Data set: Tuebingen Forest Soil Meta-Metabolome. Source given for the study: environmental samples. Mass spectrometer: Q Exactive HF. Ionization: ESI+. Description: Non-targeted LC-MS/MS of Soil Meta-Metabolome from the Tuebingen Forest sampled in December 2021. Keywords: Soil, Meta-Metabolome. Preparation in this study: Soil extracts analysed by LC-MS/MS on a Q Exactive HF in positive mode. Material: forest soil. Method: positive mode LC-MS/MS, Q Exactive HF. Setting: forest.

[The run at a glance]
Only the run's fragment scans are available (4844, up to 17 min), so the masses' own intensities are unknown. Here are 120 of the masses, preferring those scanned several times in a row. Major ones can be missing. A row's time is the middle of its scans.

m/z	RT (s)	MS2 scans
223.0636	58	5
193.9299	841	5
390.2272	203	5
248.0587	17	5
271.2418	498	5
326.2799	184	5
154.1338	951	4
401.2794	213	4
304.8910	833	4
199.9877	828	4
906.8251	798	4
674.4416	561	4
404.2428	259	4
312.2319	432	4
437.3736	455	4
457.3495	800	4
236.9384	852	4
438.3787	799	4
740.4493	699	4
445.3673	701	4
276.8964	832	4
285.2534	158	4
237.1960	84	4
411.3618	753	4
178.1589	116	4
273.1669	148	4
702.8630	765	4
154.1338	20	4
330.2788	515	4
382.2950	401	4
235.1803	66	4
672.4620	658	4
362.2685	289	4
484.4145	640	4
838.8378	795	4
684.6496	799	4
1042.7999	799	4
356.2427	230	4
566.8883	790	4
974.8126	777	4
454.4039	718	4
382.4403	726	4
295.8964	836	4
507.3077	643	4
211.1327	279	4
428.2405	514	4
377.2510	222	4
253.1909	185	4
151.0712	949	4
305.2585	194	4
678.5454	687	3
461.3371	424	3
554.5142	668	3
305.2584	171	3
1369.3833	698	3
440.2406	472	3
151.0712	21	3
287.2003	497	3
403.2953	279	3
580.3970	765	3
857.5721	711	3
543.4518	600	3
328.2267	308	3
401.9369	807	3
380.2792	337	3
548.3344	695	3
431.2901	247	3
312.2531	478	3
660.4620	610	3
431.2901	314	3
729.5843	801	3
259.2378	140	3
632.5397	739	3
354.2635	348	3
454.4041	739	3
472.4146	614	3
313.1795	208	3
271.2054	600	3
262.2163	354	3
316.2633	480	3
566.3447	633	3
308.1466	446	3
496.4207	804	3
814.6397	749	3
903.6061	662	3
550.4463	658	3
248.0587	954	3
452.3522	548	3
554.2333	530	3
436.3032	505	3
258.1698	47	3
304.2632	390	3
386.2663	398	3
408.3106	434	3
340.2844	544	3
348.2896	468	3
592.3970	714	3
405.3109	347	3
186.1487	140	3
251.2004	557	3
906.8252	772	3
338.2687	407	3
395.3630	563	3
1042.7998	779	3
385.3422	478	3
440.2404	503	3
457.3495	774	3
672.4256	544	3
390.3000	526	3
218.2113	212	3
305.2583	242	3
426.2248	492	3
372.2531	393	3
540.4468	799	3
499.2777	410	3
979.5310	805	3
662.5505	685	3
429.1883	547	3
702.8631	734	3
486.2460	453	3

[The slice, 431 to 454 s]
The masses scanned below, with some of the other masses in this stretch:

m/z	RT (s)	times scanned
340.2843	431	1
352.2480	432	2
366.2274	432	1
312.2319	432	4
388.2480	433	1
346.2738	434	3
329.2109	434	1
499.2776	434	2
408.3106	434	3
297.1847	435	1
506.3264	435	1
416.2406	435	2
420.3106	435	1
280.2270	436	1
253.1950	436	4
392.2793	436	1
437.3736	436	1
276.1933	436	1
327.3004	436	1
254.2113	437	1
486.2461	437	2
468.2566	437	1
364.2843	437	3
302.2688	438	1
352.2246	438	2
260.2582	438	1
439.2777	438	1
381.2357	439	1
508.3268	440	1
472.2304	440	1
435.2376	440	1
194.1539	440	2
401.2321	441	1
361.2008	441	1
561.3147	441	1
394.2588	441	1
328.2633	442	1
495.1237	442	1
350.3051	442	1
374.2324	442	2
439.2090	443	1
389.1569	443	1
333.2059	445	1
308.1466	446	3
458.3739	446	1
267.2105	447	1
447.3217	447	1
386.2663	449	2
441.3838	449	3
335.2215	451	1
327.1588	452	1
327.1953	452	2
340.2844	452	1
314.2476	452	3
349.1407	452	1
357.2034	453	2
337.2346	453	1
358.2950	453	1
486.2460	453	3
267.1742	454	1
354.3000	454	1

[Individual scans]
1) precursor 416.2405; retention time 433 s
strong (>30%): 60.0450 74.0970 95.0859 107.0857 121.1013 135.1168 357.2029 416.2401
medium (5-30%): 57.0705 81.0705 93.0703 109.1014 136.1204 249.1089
Ion formula probably C22H35NNaO5+. This ion alone may not settle the call.
Peak assignments: 57.0705 C4H9+; 60.0450 C2H6NO+; 74.0970 C4H12N+; 81.0705 C6H9+; 93.0703 C7H9+; 95.0859 C7H11+; 107.0857 C8H11+; 109.1014 C8H13+; 249.1089 C12H18NaO4+; 357.2029 C20H30NaO4+ (C2H5NO lost); 416.2401 C22H35NNaO5+ (precursor)

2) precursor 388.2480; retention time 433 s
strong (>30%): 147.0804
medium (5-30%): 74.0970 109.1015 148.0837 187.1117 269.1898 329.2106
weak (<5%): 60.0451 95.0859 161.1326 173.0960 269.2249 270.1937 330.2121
Composition C23H34NO4+; not identified further.
Peak assignments: 109.1015 C8H13+; 147.0804 C10H11O+; 173.0960 C12H13O+; 187.1117 C13H15O+; 269.1898 C19H25O+; 329.2106 C21H29O3+ (C2H5NO lost)

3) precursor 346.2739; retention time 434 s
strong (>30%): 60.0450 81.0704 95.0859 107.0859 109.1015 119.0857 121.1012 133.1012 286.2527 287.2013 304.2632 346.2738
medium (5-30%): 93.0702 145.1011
Composition C22H36NO2+; not identified further. Likely class: Prenol lipids.
Peak assignments: 60.0450 C2H6NO+; 81.0704 C6H9+; 93.0702 C7H9+; 95.0859 C7H11+; 107.0859 C8H11+; 109.1015 C8H13+; 119.0857 C9H11+; 286.2527 C20H32N+ (C2H4O2 lost); 287.2013 C19H27O2+ (C3H9N lost); 304.2632 C20H34NO+ (C2H2O lost); 346.2738 C22H36NO2+ (precursor)

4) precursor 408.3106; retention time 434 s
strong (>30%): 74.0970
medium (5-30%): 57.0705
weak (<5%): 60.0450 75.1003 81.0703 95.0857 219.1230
Composition C24H42NO4+; not identified further.
Peak assignments: 57.0705 C4H9+; 74.0970 C4H12N+

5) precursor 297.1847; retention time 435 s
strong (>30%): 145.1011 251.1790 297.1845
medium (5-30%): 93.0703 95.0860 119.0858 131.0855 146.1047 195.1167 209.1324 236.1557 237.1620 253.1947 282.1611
Composition C20H25O2+; not identified further.
Peak assignments: 93.0703 C7H9+; 95.0860 C7H11+; 119.0858 C9H11+; 195.1167 C15H15+; 209.1324 C16H17+ (C4H8O2 lost); 236.1557 C18H20+•; 251.1790 C19H23+ (CH2O2 lost); 253.1947 C19H25+ (CO2 lost); 282.1611 C19H22O2+•; 297.1845 C20H25O2+ (precursor)

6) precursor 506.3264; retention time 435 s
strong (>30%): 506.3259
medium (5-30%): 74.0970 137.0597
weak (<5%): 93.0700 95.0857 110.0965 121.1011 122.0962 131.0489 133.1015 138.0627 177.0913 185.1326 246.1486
By mass alone: 137.0597 C8H9O2+, 131.0489 C9H7O+, 122.0962 C8H12N+, 110.0965 C7H12N+, 95.0857 C7H11+, 93.0700 C7H9+.

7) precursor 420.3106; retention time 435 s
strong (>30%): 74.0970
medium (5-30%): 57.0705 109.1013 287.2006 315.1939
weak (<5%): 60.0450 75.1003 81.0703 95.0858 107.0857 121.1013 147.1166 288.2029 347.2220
Composition C25H42NO4+; not identified further.
Peak assignments: 57.0705 C4H9+; 109.1013 C8H13+; 287.2006 C19H27O2+

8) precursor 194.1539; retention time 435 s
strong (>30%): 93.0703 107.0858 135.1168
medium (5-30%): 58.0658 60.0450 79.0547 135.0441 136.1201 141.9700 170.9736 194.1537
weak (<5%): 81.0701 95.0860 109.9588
Composition C12H20NO+; not identified further.
Peak assignments: 58.0658 C3H8N+; 60.0450 C2H6NO+; 79.0547 C6H7+; 93.0703 C7H9+; 95.0860 C7H11+ (C5H9NO lost); 107.0858 C8H11+ (C4H9NO lost); 194.1537 C12H20NO+ (precursor)

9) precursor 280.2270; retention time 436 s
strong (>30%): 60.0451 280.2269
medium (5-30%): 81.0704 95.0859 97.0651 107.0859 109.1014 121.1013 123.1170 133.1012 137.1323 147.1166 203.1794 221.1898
Composition C17H30NO2+; not identified further.
Peak assignments: 60.0451 C2H6NO+; 81.0704 C6H9+; 95.0859 C7H11+; 97.0651 C6H9O+; 107.0859 C8H11+; 109.1014 C8H13+; 137.1323 C10H17+; 203.1794 C15H23+ (C2H7NO2 lost); 221.1898 C15H25O+ (C2H5NO lost); 280.2269 C17H30NO2+ (precursor)

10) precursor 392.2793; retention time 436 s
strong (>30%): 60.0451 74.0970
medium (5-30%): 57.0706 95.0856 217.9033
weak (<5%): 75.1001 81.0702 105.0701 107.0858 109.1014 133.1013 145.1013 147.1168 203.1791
Composition C23H38NO4+; not identified further.
Peak assignments: 57.0706 C4H9+; 60.0451 C2H6NO+; 74.0970 C4H12N+; 95.0856 C7H11+; 105.0701 C8H9+; 109.1014 C8H13+; 203.1791 C15H23+

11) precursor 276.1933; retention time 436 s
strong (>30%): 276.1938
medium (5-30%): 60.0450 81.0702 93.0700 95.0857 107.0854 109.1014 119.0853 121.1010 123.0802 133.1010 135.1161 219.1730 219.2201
Composition C15H27NNaO2+; not identified further. This ion alone may not settle the call.
Peak assignments: 60.0450 C2H6NO+; 81.0702 C6H9+; 93.0700 C7H9+; 95.0857 C7H11+; 107.0854 C8H11+; 109.1014 C8H13+; 119.0853 C9H11+; 123.0802 C8H11O+; 219.1730 C13H24NaO+ (C2H3NO lost); 276.1938 C15H27NNaO2+ (precursor)

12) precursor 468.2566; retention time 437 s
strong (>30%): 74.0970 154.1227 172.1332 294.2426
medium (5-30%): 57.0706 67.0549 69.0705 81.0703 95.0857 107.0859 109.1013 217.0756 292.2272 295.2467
By mass alone: 172.1332 C9H18NO2+, 154.1227 C9H16NO+, 109.1013 C8H13+, 107.0859 C8H11+, 95.0857 C7H11+, 81.0703 C6H9+.

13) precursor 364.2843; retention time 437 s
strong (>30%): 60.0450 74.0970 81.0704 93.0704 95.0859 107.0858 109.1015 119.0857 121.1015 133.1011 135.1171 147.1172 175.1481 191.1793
Composition C22H38NO3+; not identified further.
Peak assignments: 60.0450 C2H6NO+; 74.0970 C4H12N+; 81.0704 C6H9+; 93.0704 C7H9+; 95.0859 C7H11+; 107.0858 C8H11+; 109.1015 C8H13+; 119.0857 C9H11+; 175.1481 C13H19+; 191.1793 C14H23+

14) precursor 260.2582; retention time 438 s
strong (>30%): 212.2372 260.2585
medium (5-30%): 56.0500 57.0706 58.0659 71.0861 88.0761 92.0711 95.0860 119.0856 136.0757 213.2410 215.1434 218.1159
Composition C15H34NO2+; not identified further.
Peak assignments: 56.0500 C3H6N+; 57.0706 C4H9+; 58.0659 C3H8N+; 71.0861 C5H11+; 88.0761 C4H10NO+; 92.0711 C3H10NO2+; 95.0860 C7H11+; 212.2372 C14H30N+ (CH4O2 lost); 260.2585 C15H34NO2+ (precursor)

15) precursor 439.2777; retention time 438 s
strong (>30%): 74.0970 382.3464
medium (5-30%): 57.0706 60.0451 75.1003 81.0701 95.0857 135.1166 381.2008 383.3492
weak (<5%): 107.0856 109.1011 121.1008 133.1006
By mass alone: 95.0857 C7H11+, 81.0701 C6H9+.

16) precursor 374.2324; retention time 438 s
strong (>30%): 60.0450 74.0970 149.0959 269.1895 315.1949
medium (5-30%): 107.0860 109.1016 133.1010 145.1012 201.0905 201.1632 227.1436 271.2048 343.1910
Composition C22H32NO4+; not identified further.
Peak assignments: 60.0450 C2H6NO+; 74.0970 C4H12N+; 107.0860 C8H11+; 109.1016 C8H13+; 149.0959 C10H13O+; 201.0905 C13H13O2+; 201.1632 C15H21+; 227.1436 C16H19O+; 269.1895 C19H25O+; 271.2048 C19H27O+; 315.1949 C20H27O3+ (C2H5NO lost); 343.1910 C21H27O4+ (CH5N lost)

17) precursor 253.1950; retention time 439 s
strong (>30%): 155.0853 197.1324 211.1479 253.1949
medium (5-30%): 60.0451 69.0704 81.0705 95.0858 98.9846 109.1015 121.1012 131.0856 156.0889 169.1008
Composition C19H25+; not identified further.
Peak assignments: 69.0704 C5H9+; 81.0705 C6H9+; 95.0858 C7H11+; 109.1015 C8H13+; 155.0853 C12H11+ (C7H14 lost); 169.1008 C13H13+ (C6H12 lost); 197.1324 C15H17+ (C4H8 lost); 211.1479 C16H19+ (C3H6 lost); 253.1949 C19H25+ (precursor)

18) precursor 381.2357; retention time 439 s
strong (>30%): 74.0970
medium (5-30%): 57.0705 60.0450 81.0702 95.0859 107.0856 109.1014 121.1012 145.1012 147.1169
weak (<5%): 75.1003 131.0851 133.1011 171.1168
By mass alone: 109.1014 C8H13+, 107.0856 C8H11+, 95.0859 C7H11+, 81.0702 C6H9+.

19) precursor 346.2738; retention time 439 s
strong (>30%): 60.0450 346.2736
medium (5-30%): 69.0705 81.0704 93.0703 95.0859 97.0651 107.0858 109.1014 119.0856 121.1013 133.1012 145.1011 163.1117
Composition C22H36NO2+; not identified further. Likely class: Prenol lipids.
Peak assignments: 60.0450 C2H6NO+; 69.0705 C5H9+; 81.0704 C6H9+; 93.0703 C7H9+; 95.0859 C7H11+; 97.0651 C6H9O+; 107.0858 C8H11+; 109.1014 C8H13+; 119.0856 C9H11+; 163.1117 C11H15O+; 346.2736 C22H36NO2+ (precursor)

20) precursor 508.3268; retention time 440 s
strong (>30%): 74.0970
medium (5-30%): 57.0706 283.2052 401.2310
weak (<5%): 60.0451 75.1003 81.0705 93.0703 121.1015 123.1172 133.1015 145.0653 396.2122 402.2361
Ion formula probably C28H46NO7+.
Peak assignments: 57.0706 C4H9+; 145.0653 C10H9O+; 283.2052 C20H27O+

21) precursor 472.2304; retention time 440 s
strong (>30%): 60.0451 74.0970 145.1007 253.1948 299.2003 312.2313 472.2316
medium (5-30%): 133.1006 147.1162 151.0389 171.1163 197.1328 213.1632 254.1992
Not annotated.

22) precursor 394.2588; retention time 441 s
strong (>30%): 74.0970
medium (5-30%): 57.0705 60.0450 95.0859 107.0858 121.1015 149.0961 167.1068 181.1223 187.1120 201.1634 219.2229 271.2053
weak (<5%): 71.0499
Composition C22H36NO5+; not identified further.
Peak assignments: 57.0705 C4H9+; 71.0499 C4H7O+; 95.0859 C7H11+; 107.0858 C8H11+; 149.0961 C10H13O+; 167.1068 C10H15O2+; 181.1223 C11H17O2+; 187.1120 C13H15O+; 201.1634 C15H21+; 271.2053 C19H27O+

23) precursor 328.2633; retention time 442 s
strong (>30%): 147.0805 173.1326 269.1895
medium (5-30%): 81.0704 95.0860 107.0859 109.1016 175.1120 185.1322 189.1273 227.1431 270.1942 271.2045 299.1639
Composition C22H34NO+; not identified further. This ion alone may not settle the call.
Peak assignments: 81.0704 C6H9+; 95.0860 C7H11+; 107.0859 C8H11+; 109.1016 C8H13+; 147.0805 C10H11O+; 175.1120 C12H15O+; 185.1322 C14H17+; 189.1273 C13H17O+; 227.1431 C16H19O+; 269.1895 C19H25O+ (C3H9N lost)

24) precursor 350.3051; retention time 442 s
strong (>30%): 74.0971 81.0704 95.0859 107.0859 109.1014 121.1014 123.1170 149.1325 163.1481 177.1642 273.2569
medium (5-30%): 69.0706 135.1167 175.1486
Composition C22H40NO2+; not identified further. Likely class: Prenol lipids.
Peak assignments: 69.0706 C5H9+; 81.0704 C6H9+; 95.0859 C7H11+; 107.0859 C8H11+; 109.1014 C8H13+; 149.1325 C11H17+; 163.1481 C12H19+; 175.1486 C13H19+; 177.1642 C13H21+; 273.2569 C20H33+ (C2H7NO2 lost)

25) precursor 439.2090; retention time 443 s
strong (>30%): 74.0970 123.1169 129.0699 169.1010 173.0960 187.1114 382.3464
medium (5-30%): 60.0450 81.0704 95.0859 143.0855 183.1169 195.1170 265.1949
Ion formula probably C24H32NaO6+. This ion alone may not settle the call.
Peak assignments: 81.0704 C6H9+; 95.0859 C7H11+; 129.0699 C10H9+; 143.0855 C11H11+; 169.1010 C13H13+; 173.0960 C12H13O+; 183.1169 C14H15+; 187.1114 C13H15O+; 195.1170 C15H15+; 265.1949 C20H25+

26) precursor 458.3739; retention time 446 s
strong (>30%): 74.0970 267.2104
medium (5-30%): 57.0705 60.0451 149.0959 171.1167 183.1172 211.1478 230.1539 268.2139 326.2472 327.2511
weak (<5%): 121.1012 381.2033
By mass alone: 171.1167 C13H15+, 149.0959 C10H13O+.

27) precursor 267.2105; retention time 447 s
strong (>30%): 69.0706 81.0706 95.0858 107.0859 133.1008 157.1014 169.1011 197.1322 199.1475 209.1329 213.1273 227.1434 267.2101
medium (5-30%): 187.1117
Ion formula probably C20H27+.
Peak assignments: 69.0706 C5H9+; 81.0706 C6H9+; 95.0858 C7H11+; 107.0859 C8H11+; 157.1014 C12H13+; 169.1011 C13H13+ (C7H14 lost); 197.1322 C15H17+ (C5H10 lost); 199.1475 C15H19+ (C5H8 lost); 209.1329 C16H17+ (C4H10 lost); 267.2101 C20H27+ (precursor)

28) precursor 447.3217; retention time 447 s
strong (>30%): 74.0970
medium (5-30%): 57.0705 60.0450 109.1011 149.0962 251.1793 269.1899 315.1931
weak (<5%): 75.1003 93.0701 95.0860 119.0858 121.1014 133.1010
By mass alone: 149.0962 C10H13O+, 109.1011 C8H13+.

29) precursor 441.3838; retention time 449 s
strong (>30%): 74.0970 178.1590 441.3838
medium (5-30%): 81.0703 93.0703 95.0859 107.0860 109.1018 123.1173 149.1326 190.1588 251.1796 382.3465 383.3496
By mass alone: 149.1326 C11H17+, 107.0860 C8H11+, 95.0859 C7H11+, 93.0703 C7H9+, 81.0703 C6H9+.

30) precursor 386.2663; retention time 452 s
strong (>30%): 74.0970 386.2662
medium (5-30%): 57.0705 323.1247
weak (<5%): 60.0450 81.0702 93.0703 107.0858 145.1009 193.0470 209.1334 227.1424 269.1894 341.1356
Composition C22H37NNaO3+; not identified further. This ion alone may not settle the call.
Peak assignments: 57.0705 C4H9+; 74.0970 C4H12N+; 93.0703 C7H9+; 107.0858 C8H11+; 209.1334 C16H17+; 386.2662 C22H37NNaO3+ (precursor)

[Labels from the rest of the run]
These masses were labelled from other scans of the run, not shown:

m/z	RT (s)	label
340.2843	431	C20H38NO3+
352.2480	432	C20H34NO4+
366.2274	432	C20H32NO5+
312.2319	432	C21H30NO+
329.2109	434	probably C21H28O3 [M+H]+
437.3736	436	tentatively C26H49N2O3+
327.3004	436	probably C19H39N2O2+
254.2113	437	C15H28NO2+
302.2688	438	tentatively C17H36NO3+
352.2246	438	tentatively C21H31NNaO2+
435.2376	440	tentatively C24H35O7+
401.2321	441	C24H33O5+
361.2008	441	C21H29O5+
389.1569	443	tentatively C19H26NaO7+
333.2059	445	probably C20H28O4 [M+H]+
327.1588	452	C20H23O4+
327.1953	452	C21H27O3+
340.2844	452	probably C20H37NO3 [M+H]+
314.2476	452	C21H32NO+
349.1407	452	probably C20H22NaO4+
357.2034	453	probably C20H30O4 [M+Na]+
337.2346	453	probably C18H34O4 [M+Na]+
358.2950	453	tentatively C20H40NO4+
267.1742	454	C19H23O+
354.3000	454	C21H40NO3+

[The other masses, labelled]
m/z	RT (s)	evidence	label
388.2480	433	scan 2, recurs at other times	C23H34NO4+ (perhaps background, or a peak's tail)
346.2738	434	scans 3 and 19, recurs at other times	C22H36NO2+ (perhaps background, or a peak's tail)
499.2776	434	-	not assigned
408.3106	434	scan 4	C24H42NO4+
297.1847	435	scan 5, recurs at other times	C20H25O2+ (perhaps background, or a peak's tail)
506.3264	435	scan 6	not assigned
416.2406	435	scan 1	tentatively C22H35NNaO5+
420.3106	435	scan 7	C25H42NO4+
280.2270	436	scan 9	C17H30NO2+
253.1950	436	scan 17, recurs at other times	C19H25+ (perhaps background, or a peak's tail)
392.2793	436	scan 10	C23H38NO4+
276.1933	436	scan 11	probably C15H27NNaO2+
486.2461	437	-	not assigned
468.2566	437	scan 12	not assigned
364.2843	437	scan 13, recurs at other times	C22H38NO3+ (perhaps background, or a peak's tail)
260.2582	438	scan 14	C15H34NO2+
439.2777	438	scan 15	not assigned
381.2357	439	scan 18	not assigned
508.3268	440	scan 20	tentatively C28H46NO7+
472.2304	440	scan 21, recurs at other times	not assigned (perhaps background, or a peak's tail)
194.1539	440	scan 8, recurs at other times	C12H20NO+ (perhaps background, or a peak's tail)
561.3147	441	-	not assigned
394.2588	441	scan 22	C22H36NO5+
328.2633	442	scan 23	probably C22H34NO+
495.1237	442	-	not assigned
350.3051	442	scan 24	C22H40NO2+
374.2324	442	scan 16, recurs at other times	C22H32NO4+ (perhaps background, or a peak's tail)
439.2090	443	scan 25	tentatively C24H32NaO6+
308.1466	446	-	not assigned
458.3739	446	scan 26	not assigned
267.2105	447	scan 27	tentatively C20H27+
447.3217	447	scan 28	not assigned
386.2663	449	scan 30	probably C22H37NNaO3+
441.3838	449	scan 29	not assigned
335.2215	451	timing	probably [M+H]+ of the molecule that gives 357.2034 (C20H30O4)
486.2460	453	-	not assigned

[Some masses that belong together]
- At 453 s, 2 masses probably come from one molecule, C20H30O4: 357.2034 [M+Na]+ and 335.2215 [M+H]+.